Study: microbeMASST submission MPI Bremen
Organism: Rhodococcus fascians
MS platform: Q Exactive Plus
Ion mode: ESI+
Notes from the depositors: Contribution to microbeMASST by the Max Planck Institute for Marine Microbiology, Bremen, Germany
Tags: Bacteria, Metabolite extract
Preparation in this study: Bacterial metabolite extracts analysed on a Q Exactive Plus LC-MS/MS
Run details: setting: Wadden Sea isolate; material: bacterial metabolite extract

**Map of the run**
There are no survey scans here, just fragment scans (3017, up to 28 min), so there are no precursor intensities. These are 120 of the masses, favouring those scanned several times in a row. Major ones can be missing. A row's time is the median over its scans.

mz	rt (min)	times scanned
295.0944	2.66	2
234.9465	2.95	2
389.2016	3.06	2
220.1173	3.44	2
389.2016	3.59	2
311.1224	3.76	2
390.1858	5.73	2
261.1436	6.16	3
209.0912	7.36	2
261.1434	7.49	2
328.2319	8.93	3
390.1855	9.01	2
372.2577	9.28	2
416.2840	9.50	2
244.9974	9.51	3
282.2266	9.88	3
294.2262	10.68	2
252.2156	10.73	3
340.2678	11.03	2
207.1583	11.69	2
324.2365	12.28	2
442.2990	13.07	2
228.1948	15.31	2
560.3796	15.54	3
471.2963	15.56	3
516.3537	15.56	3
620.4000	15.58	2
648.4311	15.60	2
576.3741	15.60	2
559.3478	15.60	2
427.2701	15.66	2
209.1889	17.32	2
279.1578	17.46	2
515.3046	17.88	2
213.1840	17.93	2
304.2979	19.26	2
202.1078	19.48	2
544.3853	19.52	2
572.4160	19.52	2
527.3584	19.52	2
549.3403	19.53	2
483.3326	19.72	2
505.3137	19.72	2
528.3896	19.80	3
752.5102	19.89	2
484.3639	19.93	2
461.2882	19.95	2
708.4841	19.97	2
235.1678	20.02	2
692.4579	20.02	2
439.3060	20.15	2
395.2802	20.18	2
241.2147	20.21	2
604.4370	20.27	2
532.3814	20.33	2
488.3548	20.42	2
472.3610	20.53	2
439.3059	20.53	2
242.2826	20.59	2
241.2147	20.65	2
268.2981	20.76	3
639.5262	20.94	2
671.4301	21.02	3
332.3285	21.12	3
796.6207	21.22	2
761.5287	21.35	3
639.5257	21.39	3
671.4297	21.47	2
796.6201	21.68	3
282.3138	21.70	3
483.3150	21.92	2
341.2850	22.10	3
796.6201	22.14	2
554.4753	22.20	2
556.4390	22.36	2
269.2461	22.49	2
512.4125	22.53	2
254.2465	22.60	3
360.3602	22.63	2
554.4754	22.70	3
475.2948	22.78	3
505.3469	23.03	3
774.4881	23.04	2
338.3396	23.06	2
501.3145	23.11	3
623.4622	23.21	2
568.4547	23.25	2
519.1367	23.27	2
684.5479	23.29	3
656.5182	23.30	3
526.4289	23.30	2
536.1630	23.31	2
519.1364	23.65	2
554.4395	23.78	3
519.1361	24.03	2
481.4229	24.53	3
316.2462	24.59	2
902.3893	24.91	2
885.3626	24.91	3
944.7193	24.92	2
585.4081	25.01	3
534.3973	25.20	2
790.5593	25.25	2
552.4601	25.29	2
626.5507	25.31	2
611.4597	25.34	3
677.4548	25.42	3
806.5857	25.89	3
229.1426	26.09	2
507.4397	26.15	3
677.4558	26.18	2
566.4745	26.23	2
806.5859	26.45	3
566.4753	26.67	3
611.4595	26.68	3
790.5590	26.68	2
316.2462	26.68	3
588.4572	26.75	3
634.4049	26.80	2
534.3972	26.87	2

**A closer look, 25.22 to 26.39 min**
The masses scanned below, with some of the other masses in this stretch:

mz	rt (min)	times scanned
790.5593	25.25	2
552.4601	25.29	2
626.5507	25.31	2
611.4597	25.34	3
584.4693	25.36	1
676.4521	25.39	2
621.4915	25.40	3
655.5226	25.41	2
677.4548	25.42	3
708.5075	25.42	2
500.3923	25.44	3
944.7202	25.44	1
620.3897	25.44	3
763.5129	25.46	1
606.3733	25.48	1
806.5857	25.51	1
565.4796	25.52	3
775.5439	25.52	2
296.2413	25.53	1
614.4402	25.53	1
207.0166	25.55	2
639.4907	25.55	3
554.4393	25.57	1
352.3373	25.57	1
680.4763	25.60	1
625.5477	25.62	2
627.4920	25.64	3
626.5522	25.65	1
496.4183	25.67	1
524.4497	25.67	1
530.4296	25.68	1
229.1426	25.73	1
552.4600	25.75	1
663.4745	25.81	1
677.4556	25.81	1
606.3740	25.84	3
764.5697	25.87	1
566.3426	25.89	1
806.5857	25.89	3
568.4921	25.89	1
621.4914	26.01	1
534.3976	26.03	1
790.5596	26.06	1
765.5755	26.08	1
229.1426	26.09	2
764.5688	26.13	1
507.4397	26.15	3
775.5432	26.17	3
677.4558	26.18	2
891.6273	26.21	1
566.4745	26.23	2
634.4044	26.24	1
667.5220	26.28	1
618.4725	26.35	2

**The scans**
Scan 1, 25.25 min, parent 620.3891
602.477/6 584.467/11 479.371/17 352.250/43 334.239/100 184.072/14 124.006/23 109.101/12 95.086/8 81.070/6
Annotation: Precursor loses C2H8NO4P to 479.371. The ion is C31H59NO9P+. This scan alone may not settle the call.

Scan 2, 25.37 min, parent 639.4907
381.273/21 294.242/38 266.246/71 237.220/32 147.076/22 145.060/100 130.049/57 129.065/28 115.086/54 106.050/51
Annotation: Likely formula C36H66N2O7 ([M+H]+, ion C36H67N2O7+). (p = 0.96). Class: Carboxylic acids and derivatives.
Structure candidates for C36H66N2O7 [M+H]+, most likely first:
- CC(C)CCCCCCCC=CCCC(=O)OC(CCCCCCCCCCC(C)C)CC(=O)NCC(=O)NC(CO)C(=O)O, p=19%
- CCCCCC=CCCCCCCCC(=O)OC(CCCCCCCC)CCCCCCC(=O)NCC(=O)NC(CO)C(=O)O, p=12%
- none of these, p=69%

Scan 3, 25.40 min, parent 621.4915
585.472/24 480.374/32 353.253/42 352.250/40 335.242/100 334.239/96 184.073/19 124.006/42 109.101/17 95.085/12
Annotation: Precursor loses 2 H2O to 585.472. Ion formula probably C34H70NO6S+. The selected precursor is its M+1 isotope peak. (p = 0.53)

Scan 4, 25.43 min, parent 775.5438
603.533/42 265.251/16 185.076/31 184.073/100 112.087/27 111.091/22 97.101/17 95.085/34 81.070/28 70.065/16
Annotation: Fragments with one fitting formula: 112.087 C5H10N3+, 111.091 C6H11N2+, 97.101 C7H13+, 95.085 C7H11+, 81.070 C6H9+. No formula scored well. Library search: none.

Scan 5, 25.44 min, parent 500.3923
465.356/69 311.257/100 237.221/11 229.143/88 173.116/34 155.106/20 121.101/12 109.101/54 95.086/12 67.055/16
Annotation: Precursor loses H2O + NH3 to 465.356. Likely formula C28H50O6 ([M+NH4]+, ion C28H54NO6+). (p = 0.97)

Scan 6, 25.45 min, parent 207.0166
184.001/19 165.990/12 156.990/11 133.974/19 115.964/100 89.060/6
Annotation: Likely inorganic or metal-containing ion. (p = 0.80)

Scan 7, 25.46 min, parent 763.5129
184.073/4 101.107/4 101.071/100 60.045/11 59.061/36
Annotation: Fragments with one fitting formula: 101.071 C4H9N2O+, 60.045 C2H6NO+, 59.061 C2H7N2+. No formula scored well. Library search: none.

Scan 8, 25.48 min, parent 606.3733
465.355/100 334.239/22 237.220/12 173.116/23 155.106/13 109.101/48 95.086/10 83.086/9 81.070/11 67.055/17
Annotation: Precursor loses C2H8NO4P to 465.355. Ion formula probably C30H57NO9P+. (p = 0.78)

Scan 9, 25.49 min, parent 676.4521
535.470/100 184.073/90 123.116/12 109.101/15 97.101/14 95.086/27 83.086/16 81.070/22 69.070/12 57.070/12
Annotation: Fragments with one fitting formula: 109.101 C8H13+, 97.101 C7H13+, 95.086 C7H11+, 83.086 C6H11+, 81.070 C6H9+. No formula scored well. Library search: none.

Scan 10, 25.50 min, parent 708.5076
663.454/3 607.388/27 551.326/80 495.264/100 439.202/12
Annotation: Ranked ion formulas (unconfirmed): C44H71NO4P+, score 0.09. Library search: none.

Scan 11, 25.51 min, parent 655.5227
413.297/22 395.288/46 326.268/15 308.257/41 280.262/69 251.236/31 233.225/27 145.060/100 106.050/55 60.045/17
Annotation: Likely formula C37H70N2O7 ([M+H]+, ion C37H71N2O7+). (p = 1.00)

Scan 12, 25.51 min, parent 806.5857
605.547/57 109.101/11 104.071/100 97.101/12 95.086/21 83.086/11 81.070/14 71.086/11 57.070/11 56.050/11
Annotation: A weak lead: PS 37:0, C43H84NO10P, [M+H]+. (p = 0.54)

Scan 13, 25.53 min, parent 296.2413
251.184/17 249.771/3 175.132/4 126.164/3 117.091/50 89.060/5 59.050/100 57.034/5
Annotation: Precursor loses C2H7N to 251.184. Likely formula C14H30O5 ([M+NH4]+, ion C14H34NO5+). (p = 0.71).
Structure candidates for C14H30O5 [M+NH4]+, most likely first:
- CCOCC(C)OCC(C)OCC(C)OCC(C)O, p=27%
- 2-[2-[2-(2-ethoxypropoxy)propoxy]propoxy]propan-1-ol, CCOC(C)COC(C)COC(C)COC(C)CO, p=8%
- CCOCCCOCCCOCCCOCCCO (in silico), p=3%
- none of these, p=62%

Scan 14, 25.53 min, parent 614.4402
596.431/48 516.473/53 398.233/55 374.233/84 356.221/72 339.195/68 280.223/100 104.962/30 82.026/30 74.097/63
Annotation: Precursor loses H2O to 596.431. Ion formula probably C32H65NNaO6S+. (p = 0.54).
Structure candidates for C32H65NO6S [M+Na]+, most likely first:
- CC(C)CCCCCCCCCCCC(O)C(CS(=O)(=O)O)NC(=O)C(O)CCCCCCCCCCC(C)C, p=19%
- none of these, p=81%

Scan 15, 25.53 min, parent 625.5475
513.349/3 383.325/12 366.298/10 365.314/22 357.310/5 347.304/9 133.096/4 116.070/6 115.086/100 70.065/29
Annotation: Likely formula C37H72N2O5 ([M+H]+, ion C37H73N2O5+). (p = 1.00). Class: Carboxylic acids and derivatives.
Structure candidates for C37H72N2O5 [M+H]+, most likely first:
- Ornithine-containing lipid, CC(C)CCCCCCCCCCCC(=O)OC(CCCCCCCCCCCC(C)C)CC(=O)NC(CCCN)C(=O)O, p=15%
- CCCCCCCCCCCCCCC(CC(=O)NC(CCCN)C(=O)O)OC(=O)CCCCCCCCCCCC(C)C (in silico), p=6%
- CCCCCCCCCCCCCCC(=O)OC(CCCCCCCCCCCCCC)CC(=O)NC(CCCN)C(=O)O (in silico), p=3%
- none of these, p=76%

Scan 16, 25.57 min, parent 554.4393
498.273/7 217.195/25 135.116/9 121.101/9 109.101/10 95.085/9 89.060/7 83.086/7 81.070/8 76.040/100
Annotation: Fragments with one fitting formula: 135.116 C10H15+, 121.101 C9H13+, 109.101 C8H13+, 95.085 C7H11+, 76.040 C2H6NO2+. Ranked ion formulas (unconfirmed): C32H60NO6+, score 0.73. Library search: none.

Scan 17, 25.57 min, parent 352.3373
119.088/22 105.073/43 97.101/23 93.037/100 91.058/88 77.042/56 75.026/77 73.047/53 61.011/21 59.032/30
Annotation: Fragments with one fitting formula: 97.101 C7H13+. No formula scored well. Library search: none.

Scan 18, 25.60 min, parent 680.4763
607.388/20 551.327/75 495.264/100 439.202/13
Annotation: [M+NH4]+ of C42H63O4P; best candidate, uncertain: Tris(2,4-di-tert-butylphenyl)phosphate, CC(C)(C)c1ccc(OP(=O)(Oc2ccc(C(C)(C)C)cc2C(C)(C)C)Oc2ccc(C(C)(C)C)cc2C(C)(C)C)c(C(C)(C)C)c1. (p = 0.64). Class: Organic phosphoric acids and derivatives.
Structure candidates for C42H63O4P [M+NH4]+, most likely first:
- Tris(2,4-di-tert-butylphenyl)phosphate, CC(C)(C)c1ccc(OP(=O)(Oc2ccc(C(C)(C)C)cc2C(C)(C)C)Oc2ccc(C(C)(C)C)cc2C(C)(C)C)c(C(C)(C)C)c1, p=64%
- none of these, p=36%

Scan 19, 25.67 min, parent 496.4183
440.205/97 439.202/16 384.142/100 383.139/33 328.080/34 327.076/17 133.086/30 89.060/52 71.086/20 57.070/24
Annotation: Ion formula probably C26H58NO7+. Much of the strong signal is not assigned to this ion.

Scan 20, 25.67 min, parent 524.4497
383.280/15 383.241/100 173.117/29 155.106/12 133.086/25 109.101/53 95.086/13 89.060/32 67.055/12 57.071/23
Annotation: Ion formula probably C28H62NO7+. (p = 0.69).
Structure candidates for C28H58O7 [M+NH4]+, most likely first:
- CCCCCCCCCCCCCCCCOCCOCCOCCOCCOCCOCCO, p=23%
- none of these, p=77%

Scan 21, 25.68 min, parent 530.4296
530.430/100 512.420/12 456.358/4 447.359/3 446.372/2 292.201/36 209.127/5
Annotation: Precursor loses H2O to 512.420. Likely formula C32H55N3O3 ([M+H]+, ion C32H56N3O3+). (p = 0.84).
Structure candidates for C32H55N3O3 [M+H]+, most likely first:
- CCCCCCCCCCCCCCCC(=O)Nc1cc(NC(=O)C(C)(C)C)cc(NC(=O)C(C)(C)C)c1 (in silico), p=17%
- none of these, p=83%

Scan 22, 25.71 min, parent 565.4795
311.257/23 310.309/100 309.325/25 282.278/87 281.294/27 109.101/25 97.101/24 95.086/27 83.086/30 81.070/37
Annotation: The ion is C35H65O5+. Much of the strong signal is not assigned to this ion.

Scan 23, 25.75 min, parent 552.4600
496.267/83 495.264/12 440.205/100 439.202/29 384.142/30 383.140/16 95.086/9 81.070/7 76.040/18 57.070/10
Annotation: Ion formula probably C33H62NO5+. Much of the strong signal is not assigned to this ion.

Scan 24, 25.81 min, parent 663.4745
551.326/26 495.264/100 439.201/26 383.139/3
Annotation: Ion formula probably C35H69NO8P+. The selected precursor is its M+1 isotope peak.

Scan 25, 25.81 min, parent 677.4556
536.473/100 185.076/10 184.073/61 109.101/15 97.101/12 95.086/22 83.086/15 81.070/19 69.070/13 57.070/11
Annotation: Fragments with one fitting formula: 109.101 C8H13+, 95.086 C7H11+, 83.086 C6H11+, 81.070 C6H9+, 69.070 C5H9+. No formula scored well. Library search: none.

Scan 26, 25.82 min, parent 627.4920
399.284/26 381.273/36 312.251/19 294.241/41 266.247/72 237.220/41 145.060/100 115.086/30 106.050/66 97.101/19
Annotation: Likely formula C35H66N2O7 ([M+H]+, ion C35H67N2O7+). (p = 1.00). Class: Carboxylic acids and derivatives.
Structure candidates for C35H66N2O7 [M+H]+, most likely first:
- NAGlySer 14:0/16:0, CCCCCCCCCCCCCC(=O)OC(CCCCCCCC)CCCCCCC(=O)NCC(=O)NC(CO)C(=O)O, p=9%
- CC(C)CCCCCCCCCCC(=O)OC(CCCCCCCCCCC(C)C)CC(=O)NCC(=O)NC(CO)C(=O)O (in silico), p=5%
- CCCCCCCCCCCCCC(=O)OC(CCCCCCCCCCCCC)CC(=O)NCC(=O)NC(CO)C(=O)O (in silico), p=3%
- none of these, p=83%

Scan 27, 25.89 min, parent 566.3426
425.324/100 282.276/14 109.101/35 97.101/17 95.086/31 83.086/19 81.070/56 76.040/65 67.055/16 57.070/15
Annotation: A weak lead: PE 22:1;O, C27H52NO9P, [M+H]+. (p = 0.92)

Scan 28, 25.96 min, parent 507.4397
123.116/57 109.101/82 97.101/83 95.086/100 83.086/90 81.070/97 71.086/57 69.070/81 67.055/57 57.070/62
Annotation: Fragments with one fitting formula: 109.101 C8H13+, 97.101 C7H13+, 95.086 C7H11+, 83.086 C6H11+, 81.070 C6H9+. Ranked ion formulas (unconfirmed): C32H59O4+, score 0.55. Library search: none.

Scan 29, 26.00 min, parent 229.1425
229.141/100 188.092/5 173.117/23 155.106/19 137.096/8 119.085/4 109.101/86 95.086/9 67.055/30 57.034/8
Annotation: Fragments with one fitting formula: 173.117 C9H17O3+, 109.101 C8H13+, 95.086 C7H11+, 67.055 C5H7+, 57.034 C3H5O+. Ranked ion formulas (unconfirmed): C12H21O4+, score 0.82. The first would be C12H20O4 as [M+H]+. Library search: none.

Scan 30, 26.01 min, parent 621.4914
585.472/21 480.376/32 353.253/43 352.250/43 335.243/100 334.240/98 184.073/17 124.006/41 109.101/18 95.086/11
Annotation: Precursor loses 2 H2O to 585.472. Likely formula C34H69NO6S ([M+H]+, ion C34H70NO6S+). The selected precursor is its M+1 isotope peak. (p = 0.89)

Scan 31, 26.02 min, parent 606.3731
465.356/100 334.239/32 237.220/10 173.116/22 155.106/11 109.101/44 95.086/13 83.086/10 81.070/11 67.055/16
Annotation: Precursor loses C2H8NO4P to 465.356. Ion formula probably C30H57NO9P+. (p = 0.78)

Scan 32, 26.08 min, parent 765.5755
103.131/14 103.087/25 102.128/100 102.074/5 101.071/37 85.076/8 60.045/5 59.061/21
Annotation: Fragments with one fitting formula: 103.087 C4H11N2O+, 102.128 C6H16N+, 101.071 C4H9N2O+, 85.076 C4H9N2+, 59.061 C2H7N2+. No formula scored well. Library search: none.

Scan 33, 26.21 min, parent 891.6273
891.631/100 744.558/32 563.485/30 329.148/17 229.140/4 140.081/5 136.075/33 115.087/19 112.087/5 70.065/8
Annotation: Fragments with one fitting formula: 140.081 C6H10N3O+, 115.087 C5H11N2O+, 112.087 C5H10N3+, 70.065 C4H8N+. No formula scored well. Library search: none.

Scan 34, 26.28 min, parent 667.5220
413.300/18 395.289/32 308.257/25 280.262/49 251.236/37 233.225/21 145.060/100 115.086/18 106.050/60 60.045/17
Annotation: Likely formula C38H70N2O7 ([M+H]+, ion C38H71N2O7+). (p = 1.00). Class: Carboxylic acids and derivatives.
Structure candidates for C38H70N2O7 [M+H]+, most likely first:
- CCCCCCC=CCCCCCCCC(=O)OC(CCCCCCCC)CCCCCCCC(=O)NCC(=O)NC(CO)C(=O)O, p=11%
- CC(C)CCCCCCCCC=CCCC(=O)OC(CCCCCCCCCCCC(C)C)CC(=O)NCC(=O)NC(CO)C(=O)O (in silico), p=3%
- none of these, p=86%

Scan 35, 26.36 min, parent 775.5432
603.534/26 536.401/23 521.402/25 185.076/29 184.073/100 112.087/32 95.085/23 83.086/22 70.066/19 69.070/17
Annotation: Fragments with one fitting formula: 95.085 C7H11+, 83.086 C6H11+, 70.066 C4H8N+, 69.070 C5H9+. No formula scored well. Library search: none.

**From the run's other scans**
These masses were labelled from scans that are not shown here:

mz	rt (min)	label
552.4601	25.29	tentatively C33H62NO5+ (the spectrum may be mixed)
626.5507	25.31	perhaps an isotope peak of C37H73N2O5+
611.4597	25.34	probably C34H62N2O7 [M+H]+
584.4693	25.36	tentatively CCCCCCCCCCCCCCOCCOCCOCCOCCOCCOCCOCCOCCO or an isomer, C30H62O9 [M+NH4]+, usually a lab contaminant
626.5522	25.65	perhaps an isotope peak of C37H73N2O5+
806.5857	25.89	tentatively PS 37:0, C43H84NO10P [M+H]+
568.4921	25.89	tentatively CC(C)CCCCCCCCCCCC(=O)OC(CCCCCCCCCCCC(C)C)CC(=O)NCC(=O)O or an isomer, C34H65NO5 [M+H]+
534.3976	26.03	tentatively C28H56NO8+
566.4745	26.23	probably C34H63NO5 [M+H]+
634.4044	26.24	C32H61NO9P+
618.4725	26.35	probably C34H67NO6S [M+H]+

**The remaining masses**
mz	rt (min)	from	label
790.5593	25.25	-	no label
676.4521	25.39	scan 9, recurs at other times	no label (perhaps background, or a peak's tail)
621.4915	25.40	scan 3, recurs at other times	perhaps an isotope peak of C34H70NO6S+ (perhaps background, or a peak's tail)
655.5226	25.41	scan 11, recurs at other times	probably C37H70N2O7 [M+H]+ (perhaps background, or a peak's tail)
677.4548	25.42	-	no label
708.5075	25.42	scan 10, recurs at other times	no label (perhaps background, or a peak's tail)
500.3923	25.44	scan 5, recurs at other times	probably C28H50O6 [M+NH4]+ (perhaps background, or a peak's tail)
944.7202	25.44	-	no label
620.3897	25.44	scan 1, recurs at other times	probably C31H59NO9P+ (perhaps background, or a peak's tail)
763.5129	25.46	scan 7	no label
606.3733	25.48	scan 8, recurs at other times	tentatively C30H57NO9P+ (perhaps background, or a peak's tail)
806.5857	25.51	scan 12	tentatively PS 37:0, C43H84NO10P [M+H]+
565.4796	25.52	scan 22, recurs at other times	probably C35H65O5+ (the spectrum may be mixed) (perhaps background, or a peak's tail)
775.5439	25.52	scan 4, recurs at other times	no label (perhaps background, or a peak's tail)
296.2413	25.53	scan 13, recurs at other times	probably C14H30O5 [M+NH4]+ (perhaps background, or a peak's tail)
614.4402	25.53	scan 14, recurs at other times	tentatively C32H65NNaO6S+ (perhaps background, or a peak's tail)
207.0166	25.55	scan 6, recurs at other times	probably an inorganic or metal-containing ion (perhaps background, or a peak's tail)
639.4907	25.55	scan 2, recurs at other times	probably C36H66N2O7 [M+H]+ (perhaps background, or a peak's tail)
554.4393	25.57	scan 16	no label
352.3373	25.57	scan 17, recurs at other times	no label (perhaps background, or a peak's tail)
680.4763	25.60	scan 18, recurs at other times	tentatively Tris(2,4-di-tert-butylphenyl)phosphate, C42H63O4P [M+NH4]+, usually a lab contaminant (perhaps background, or a peak's tail)
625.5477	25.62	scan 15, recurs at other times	probably C37H72N2O5 [M+H]+ (perhaps background, or a peak's tail)
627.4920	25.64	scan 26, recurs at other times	probably C35H66N2O7 [M+H]+ (perhaps background, or a peak's tail)
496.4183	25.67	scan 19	tentatively C26H58NO7+ (the spectrum may be mixed)
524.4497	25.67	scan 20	tentatively C28H62NO7+
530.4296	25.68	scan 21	probably C32H55N3O3 [M+H]+
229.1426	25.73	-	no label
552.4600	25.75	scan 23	tentatively C33H62NO5+ (the spectrum may be mixed)
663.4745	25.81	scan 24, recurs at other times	perhaps an isotope peak of C35H69NO8P+ (perhaps background, or a peak's tail)
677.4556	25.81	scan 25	no label
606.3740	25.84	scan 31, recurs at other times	tentatively C30H57NO9P+ (perhaps background, or a peak's tail)
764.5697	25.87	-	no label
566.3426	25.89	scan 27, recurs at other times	tentatively PE 22:1;O, C27H52NO9P [M+H]+ (perhaps background, or a peak's tail)
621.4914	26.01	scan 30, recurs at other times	perhaps an isotope peak of C34H70NO6S+ (perhaps background, or a peak's tail)
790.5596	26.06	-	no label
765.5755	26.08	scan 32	no label
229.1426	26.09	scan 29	no label
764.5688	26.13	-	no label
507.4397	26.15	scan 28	no label
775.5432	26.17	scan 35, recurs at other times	no label (perhaps background, or a peak's tail)
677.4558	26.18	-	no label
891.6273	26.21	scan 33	no label
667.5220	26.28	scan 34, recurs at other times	probably C38H70N2O7 [M+H]+ (perhaps background, or a peak's tail)